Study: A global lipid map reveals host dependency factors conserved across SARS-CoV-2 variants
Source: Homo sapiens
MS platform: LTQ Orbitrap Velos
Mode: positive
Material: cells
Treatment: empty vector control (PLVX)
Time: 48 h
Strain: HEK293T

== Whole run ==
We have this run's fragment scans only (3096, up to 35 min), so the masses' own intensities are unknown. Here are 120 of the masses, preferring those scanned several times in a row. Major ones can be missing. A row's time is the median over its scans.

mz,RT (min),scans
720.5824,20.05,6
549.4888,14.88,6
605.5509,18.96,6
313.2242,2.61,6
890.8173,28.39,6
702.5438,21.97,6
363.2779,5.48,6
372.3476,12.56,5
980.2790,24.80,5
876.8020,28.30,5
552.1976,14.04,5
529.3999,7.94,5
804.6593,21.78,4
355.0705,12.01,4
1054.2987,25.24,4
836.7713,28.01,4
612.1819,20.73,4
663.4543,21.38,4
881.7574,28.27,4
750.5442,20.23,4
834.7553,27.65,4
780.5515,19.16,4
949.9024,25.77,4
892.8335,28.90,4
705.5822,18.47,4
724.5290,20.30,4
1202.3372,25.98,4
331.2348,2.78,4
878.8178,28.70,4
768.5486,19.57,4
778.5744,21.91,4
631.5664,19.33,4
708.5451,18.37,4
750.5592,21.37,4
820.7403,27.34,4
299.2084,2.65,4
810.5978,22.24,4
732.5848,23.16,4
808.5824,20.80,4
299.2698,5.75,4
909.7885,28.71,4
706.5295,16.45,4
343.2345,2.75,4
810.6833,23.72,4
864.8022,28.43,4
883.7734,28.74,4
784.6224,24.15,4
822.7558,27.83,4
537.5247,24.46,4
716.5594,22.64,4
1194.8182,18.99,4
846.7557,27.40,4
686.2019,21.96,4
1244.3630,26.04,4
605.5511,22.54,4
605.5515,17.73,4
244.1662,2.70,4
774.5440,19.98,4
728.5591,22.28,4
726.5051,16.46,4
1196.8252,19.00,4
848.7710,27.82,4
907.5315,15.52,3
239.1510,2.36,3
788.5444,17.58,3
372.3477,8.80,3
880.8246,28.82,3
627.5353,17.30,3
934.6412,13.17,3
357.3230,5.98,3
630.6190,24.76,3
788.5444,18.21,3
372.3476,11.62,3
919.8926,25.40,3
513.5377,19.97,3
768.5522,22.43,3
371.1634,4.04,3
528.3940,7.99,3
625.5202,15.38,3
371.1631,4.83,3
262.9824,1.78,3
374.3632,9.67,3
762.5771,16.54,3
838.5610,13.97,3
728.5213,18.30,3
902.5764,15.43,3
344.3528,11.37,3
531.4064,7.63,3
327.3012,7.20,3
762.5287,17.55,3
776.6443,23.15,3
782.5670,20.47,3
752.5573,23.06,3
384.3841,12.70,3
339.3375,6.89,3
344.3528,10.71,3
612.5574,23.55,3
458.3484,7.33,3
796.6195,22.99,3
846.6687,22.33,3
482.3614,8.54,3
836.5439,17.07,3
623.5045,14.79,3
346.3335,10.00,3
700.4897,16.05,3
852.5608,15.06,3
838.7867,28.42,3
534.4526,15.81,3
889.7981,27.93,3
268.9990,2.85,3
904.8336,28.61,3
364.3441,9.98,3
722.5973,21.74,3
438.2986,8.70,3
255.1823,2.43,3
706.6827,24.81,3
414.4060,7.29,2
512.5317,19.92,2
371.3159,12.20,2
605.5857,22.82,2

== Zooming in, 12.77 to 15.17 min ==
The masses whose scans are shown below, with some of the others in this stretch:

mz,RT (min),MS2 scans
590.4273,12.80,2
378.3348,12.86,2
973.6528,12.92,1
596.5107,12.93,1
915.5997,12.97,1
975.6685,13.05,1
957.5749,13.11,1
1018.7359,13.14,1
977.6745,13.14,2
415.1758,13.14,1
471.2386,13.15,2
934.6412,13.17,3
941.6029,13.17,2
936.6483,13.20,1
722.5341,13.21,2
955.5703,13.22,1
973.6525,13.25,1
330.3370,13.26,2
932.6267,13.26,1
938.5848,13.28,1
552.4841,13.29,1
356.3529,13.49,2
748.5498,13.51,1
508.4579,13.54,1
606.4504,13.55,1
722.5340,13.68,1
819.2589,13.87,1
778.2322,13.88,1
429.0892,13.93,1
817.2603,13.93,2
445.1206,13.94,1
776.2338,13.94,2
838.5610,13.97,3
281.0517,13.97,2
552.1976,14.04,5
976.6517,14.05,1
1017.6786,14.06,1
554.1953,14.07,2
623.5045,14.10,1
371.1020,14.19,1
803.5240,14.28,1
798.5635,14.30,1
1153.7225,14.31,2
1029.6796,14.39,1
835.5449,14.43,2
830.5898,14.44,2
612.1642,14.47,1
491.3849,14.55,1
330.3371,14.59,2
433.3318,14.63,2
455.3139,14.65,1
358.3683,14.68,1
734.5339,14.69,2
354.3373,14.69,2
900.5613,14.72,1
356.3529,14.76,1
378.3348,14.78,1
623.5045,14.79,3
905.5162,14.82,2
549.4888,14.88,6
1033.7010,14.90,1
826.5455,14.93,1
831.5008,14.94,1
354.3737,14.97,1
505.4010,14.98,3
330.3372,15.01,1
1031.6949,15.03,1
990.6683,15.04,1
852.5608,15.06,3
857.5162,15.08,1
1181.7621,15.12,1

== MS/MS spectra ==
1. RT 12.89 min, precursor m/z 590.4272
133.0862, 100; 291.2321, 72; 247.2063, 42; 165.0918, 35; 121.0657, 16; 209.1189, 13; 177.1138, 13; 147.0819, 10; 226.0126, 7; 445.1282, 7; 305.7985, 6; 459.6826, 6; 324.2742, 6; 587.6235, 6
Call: Tentatively CCCCCCCCCc1ccc(OCCOCCOCCOCCOCCOCCOCCOCCO)cc1 or a related isomer (C31H56O9, [M+NH4]+).
Peak formulas, by exact mass:
m/z 291.2321 C19H31O2+
m/z 247.2063 C17H27O+
m/z 165.0918 C10H13O2+
m/z 121.0657 C8H9O+
Possible structures for C31H56O9 [M+NH4]+ (probability):
CCCCCCCCCc1ccc(OCCOCCOCCOCCOCCOCCOCCOCCO)cc1 (0.34)
CCC(C)CCC(CC)c1ccc(OCCOCCOCCOCCOCCOCCOCCOCCO)cc1 (0.04)
CCCCCCC(C)(C)c1ccc(OCCOCCOCCOCCOCCOCCOCCOCCO)cc1 (0.04)
CCCCC(CCCC)c1ccc(OCCOCCOCCOCCOCCOCCOCCOCCO)cc1 (0.03)
not listed (0.55)

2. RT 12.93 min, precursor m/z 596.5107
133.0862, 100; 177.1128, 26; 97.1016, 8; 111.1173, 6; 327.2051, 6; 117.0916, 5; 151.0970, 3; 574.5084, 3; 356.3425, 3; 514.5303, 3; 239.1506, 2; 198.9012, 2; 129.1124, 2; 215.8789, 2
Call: Tentatively CCCCCCCCCCCCCCCCCCOCCOCCOCCOCCOCCOCCOCCO or a related isomer (C32H66O8, [M+NH4]+).
Peak formulas, by exact mass:
m/z 117.0916 C6H13O2+
m/z 111.1173 C8H15+
m/z 97.1016 C7H13+

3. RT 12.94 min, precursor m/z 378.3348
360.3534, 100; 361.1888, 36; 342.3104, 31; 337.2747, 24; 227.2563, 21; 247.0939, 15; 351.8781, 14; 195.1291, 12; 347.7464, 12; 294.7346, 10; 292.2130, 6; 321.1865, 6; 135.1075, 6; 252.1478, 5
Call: Ion formula probably C22H45NNaO2+. Another ion of the same compound would help confirm this. Some main peaks are unassigned, so the spectrum may be mixed.

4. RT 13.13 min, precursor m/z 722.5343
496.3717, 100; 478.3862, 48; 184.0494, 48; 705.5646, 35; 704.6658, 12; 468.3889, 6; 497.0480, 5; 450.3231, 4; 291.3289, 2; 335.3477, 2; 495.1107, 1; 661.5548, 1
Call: Ion formula probably C38H77NO9P+. This scan alone may not settle the call.

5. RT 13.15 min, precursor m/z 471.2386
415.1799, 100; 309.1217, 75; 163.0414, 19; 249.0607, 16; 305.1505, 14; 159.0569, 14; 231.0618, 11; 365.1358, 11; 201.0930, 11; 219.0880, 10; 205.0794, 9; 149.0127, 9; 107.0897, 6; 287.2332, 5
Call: Composition C27H35O7+; not identified further. This scan alone may not settle the call. Some main peaks are unassigned, so the spectrum may be mixed.

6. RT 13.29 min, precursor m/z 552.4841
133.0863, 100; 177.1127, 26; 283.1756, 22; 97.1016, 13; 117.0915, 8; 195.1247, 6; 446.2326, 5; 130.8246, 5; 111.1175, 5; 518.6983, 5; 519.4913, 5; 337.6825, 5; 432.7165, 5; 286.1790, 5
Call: Tentatively CCCCCCCCCCCCCCCCCCOCCOCCOCCOCCOCCOCCO or a related isomer (C30H62O7, [M+NH4]+). Likely class: Organooxygen compounds.
Peak formulas, by exact mass:
m/z 283.1756 C12H27O7+
m/z 117.0915 C6H13O2+
m/z 111.1175 C8H15+
m/z 97.1016 C7H13+

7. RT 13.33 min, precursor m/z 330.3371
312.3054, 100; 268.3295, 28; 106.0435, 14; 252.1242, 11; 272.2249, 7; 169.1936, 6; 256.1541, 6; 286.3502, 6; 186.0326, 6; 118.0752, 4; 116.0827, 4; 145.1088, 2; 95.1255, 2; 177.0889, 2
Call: Ion formula probably C20H44NO2+.

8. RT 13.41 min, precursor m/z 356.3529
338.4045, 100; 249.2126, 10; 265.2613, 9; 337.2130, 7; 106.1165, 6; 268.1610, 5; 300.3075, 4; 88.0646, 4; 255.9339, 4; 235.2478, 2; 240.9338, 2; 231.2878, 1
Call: Ion formula probably C22H46NO2+. Some main peaks are unassigned, so the spectrum may be mixed.

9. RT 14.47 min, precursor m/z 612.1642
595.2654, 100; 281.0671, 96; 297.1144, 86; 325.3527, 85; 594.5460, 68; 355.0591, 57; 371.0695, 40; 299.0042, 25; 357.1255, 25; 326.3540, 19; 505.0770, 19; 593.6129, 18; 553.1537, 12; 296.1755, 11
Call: Reads as siloxane background ion. This scan alone may not settle the call.

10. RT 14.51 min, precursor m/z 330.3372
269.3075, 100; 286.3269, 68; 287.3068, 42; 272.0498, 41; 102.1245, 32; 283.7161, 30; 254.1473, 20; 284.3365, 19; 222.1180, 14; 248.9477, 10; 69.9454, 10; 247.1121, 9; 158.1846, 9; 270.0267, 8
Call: Composition C20H44NO2+; not identified further. Some main peaks are unassigned, so the spectrum may be mixed.

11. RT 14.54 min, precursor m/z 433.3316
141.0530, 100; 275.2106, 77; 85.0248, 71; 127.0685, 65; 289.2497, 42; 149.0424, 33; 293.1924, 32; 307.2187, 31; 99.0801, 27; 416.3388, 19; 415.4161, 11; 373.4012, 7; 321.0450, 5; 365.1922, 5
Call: Ion formula probably C27H45O4+. This scan alone may not settle the call. Some main peaks are unassigned, so the spectrum may be mixed.

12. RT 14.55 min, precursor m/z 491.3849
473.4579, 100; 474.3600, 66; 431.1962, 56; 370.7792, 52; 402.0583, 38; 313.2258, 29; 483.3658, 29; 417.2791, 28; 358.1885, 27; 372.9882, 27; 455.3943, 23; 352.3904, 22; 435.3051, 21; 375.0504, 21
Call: Composition C29H51N2O4+; not identified further. This scan alone may not settle the call. Some main peaks are unassigned, so the spectrum may be mixed.

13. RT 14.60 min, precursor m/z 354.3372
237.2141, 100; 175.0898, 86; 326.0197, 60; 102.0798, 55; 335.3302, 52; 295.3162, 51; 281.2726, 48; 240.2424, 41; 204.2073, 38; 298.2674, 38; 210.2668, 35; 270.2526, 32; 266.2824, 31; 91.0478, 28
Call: Ion formula probably C22H44NO2+. This scan alone may not settle the call. Some main peaks are unassigned, so the spectrum may be mixed.

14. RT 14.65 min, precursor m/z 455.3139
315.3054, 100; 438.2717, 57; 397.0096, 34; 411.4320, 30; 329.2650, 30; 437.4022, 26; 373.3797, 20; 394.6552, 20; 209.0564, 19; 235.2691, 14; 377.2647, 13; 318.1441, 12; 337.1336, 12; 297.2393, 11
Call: Ion formula probably C27H44NaO4+. Another ion of the same compound would help confirm this.

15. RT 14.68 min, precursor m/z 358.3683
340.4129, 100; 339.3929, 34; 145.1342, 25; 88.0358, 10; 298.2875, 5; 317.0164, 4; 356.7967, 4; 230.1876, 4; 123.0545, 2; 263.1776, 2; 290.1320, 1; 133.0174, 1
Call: Ion formula probably C22H48NO2+.

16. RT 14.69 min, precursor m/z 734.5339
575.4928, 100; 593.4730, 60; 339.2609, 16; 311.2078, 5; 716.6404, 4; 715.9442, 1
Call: A weak lead: PS O-33:1, C39H76NO9P, [M+H]+.
Peak formulas, by exact mass:
m/z 575.4928 C36H65NO4+•

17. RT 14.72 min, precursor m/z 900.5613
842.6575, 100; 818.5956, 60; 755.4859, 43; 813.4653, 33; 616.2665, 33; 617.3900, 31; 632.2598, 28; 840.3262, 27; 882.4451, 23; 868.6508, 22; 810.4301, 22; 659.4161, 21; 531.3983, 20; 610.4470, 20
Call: Ion formula probably C47H83NO13P+. This scan alone may not settle the call. Some main peaks are unassigned, so the spectrum may be mixed.

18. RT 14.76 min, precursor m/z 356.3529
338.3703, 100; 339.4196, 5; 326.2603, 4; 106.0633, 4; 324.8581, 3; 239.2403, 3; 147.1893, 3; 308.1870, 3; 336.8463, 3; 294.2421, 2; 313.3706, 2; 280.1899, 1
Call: Composition C22H46NO2+; not identified further. Some main peaks are unassigned, so the spectrum may be mixed.

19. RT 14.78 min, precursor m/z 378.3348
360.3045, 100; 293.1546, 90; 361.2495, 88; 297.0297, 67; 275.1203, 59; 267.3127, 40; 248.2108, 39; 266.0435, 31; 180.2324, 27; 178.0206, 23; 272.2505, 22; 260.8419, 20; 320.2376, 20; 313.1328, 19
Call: Ion formula probably C22H45NNaO2+. Another ion of the same compound would help confirm this. Some main peaks are unassigned, so the spectrum may be mixed.

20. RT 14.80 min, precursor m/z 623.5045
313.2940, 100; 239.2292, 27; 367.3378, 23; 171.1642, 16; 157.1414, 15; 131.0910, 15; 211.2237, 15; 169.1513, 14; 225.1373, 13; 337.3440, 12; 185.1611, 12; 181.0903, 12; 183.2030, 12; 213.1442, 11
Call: Ion formula probably C41H67O4+. Some main peaks are unassigned, so the spectrum may be mixed.

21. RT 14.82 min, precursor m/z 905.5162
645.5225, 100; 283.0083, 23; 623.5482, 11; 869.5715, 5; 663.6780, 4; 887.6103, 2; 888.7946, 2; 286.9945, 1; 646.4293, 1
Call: [M+Na]+ of PI 38:6, C47H79O13P. This scan alone may not settle the call.
Peak formulas, by exact mass:
m/z 283.0083 C11H7O9+

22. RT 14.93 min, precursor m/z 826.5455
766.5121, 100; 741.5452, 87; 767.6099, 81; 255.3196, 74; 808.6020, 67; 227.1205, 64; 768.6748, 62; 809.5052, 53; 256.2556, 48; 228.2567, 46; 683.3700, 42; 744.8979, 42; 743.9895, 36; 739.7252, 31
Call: Ion formula probably C41H81NO13P+. Another ion of the same compound would help confirm this. Some main peaks are unassigned, so the spectrum may be mixed.

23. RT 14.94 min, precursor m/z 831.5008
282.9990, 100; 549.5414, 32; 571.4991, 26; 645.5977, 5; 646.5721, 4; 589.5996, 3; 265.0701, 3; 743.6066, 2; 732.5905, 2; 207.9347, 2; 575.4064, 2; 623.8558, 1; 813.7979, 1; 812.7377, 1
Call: A weak lead: PI 32:1, C41H77O13P, [M+Na]+. This scan alone may not settle the call.
Peak formulas, by exact mass:
m/z 549.5414 C40H69+

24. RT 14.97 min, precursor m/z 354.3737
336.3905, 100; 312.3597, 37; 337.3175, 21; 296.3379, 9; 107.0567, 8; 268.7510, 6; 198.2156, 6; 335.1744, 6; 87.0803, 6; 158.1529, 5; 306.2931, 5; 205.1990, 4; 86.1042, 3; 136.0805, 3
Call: Ion formula probably C23H48NO+. This scan alone may not settle the call. Some main peaks are unassigned, so the spectrum may be mixed.

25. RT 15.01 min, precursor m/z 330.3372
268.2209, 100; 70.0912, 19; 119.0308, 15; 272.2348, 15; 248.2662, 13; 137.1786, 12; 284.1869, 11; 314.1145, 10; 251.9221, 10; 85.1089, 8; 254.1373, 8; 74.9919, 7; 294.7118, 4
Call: Ion formula probably C20H44NO2+. Some main peaks are unassigned, so the spectrum may be mixed.

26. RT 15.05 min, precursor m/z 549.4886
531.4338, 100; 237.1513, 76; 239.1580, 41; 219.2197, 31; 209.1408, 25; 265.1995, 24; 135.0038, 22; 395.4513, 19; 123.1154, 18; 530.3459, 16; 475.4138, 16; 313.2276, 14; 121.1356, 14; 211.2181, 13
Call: Ion formula probably C35H65O4+. This scan alone may not settle the call. Some main peaks are unassigned, so the spectrum may be mixed.

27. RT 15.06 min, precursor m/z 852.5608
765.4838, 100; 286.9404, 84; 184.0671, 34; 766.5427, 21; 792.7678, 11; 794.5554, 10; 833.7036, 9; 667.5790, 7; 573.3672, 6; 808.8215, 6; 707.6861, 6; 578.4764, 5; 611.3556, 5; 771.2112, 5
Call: Ion formula probably C48H79NNaO10+. Another ion of the same compound would help confirm this.

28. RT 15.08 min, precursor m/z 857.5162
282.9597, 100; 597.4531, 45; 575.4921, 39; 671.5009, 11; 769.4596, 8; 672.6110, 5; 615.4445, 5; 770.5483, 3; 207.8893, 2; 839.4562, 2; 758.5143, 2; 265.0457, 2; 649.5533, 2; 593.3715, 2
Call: Composition C43H79NaO13P+; not identified further. This scan alone may not settle the call.

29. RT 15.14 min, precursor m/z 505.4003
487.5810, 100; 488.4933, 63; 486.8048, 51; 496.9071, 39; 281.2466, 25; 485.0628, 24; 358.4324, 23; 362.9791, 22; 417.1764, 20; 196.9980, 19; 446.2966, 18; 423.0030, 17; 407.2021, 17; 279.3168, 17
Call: Ion formula probably C30H53N2O4+. This scan alone may not settle the call. Some main peaks are unassigned, so the spectrum may be mixed.

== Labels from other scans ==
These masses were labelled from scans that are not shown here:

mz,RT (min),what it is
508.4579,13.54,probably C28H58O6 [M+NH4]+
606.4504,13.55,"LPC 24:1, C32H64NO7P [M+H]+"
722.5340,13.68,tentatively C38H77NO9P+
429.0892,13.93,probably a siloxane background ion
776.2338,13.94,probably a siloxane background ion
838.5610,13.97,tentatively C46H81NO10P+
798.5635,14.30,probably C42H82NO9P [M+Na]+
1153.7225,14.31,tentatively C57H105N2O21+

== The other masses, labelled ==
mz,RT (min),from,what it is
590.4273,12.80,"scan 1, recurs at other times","tentatively CCCCCCCCCc1ccc(OCCOCCOCCOCCOCCOCCOCCOCCO)cc1 or an isomer, C31H56O9 [M+NH4]+, usually a lab contaminant (perhaps background, or a peak's tail)"
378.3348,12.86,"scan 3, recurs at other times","tentatively C22H45NNaO2+ (the spectrum may be mixed) (perhaps background, or a peak's tail)"
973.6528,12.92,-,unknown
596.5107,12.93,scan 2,"tentatively CCCCCCCCCCCCCCCCCCOCCOCCOCCOCCOCCOCCOCCO or an isomer, C32H66O8 [M+NH4]+, usually a lab contaminant"
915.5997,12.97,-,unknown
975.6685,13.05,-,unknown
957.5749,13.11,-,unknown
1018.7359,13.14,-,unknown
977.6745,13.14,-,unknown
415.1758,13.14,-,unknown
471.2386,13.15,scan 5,probably C27H35O7+ (the spectrum may be mixed)
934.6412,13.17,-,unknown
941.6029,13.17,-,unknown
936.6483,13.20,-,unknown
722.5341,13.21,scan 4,tentatively C38H77NO9P+
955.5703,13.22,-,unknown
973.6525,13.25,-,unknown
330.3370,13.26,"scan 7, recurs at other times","tentatively C20H44NO2+ (perhaps background, or a peak's tail)"
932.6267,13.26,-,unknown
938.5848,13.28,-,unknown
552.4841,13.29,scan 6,"tentatively CCCCCCCCCCCCCCCCCCOCCOCCOCCOCCOCCOCCO or an isomer, C30H62O7 [M+NH4]+, usually a lab contaminant"
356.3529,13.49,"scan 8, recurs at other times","tentatively C22H46NO2+ (the spectrum may be mixed) (perhaps background, or a peak's tail)"
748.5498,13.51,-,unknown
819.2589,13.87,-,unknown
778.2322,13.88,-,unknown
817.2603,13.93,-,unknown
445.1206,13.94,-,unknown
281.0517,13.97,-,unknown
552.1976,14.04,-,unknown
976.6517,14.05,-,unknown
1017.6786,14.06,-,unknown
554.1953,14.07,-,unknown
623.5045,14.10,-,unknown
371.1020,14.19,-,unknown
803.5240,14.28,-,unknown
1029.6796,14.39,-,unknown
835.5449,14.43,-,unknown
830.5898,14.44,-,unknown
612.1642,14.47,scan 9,probably a siloxane background ion
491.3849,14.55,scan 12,probably C29H51N2O4+ (the spectrum may be mixed)
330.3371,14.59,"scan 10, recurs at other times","probably C20H44NO2+ (the spectrum may be mixed) (perhaps background, or a peak's tail)"
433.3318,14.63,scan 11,tentatively C27H45O4+ (the spectrum may be mixed)
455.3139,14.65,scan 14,tentatively C27H44NaO4+
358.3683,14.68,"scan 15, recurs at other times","tentatively C22H48NO2+ (perhaps background, or a peak's tail)"
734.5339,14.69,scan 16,"tentatively PS O-33:1, C39H76NO9P [M+H]+"
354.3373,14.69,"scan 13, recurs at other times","tentatively C22H44NO2+ (the spectrum may be mixed) (perhaps background, or a peak's tail)"
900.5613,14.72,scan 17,tentatively C47H83NO13P+ (the spectrum may be mixed)
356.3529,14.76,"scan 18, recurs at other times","probably C22H46NO2+ (the spectrum may be mixed) (perhaps background, or a peak's tail)"
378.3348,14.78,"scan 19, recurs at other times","tentatively C22H45NNaO2+ (the spectrum may be mixed) (perhaps background, or a peak's tail)"
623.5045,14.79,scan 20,tentatively C41H67O4+ (the spectrum may be mixed)
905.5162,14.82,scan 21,"likely PI 38:6, C47H79O13P [M+Na]+"
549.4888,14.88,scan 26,tentatively C35H65O4+ (the spectrum may be mixed)
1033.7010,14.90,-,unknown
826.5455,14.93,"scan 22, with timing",probably [M+NH4]+ of the molecule that gives 831.5008 (tentatively PI 32:1)
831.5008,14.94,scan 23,"tentatively PI 32:1, C41H77O13P [M+Na]+"
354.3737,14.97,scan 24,tentatively C23H48NO+ (the spectrum may be mixed)
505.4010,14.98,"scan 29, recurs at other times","tentatively C30H53N2O4+ (the spectrum may be mixed) (perhaps background, or a peak's tail)"
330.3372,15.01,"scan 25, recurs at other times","tentatively C20H44NO2+ (the spectrum may be mixed) (perhaps background, or a peak's tail)"
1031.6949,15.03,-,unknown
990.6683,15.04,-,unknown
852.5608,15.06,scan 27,tentatively C48H79NNaO10+
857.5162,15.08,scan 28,probably C43H79NaO13P+
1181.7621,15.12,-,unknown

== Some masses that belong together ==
- At 14.94 min, 2 masses probably come from one molecule, tentatively PI 32:1 (C41H77O13P): 831.5008 [M+Na]+ and 826.5455 [M+NH4]+.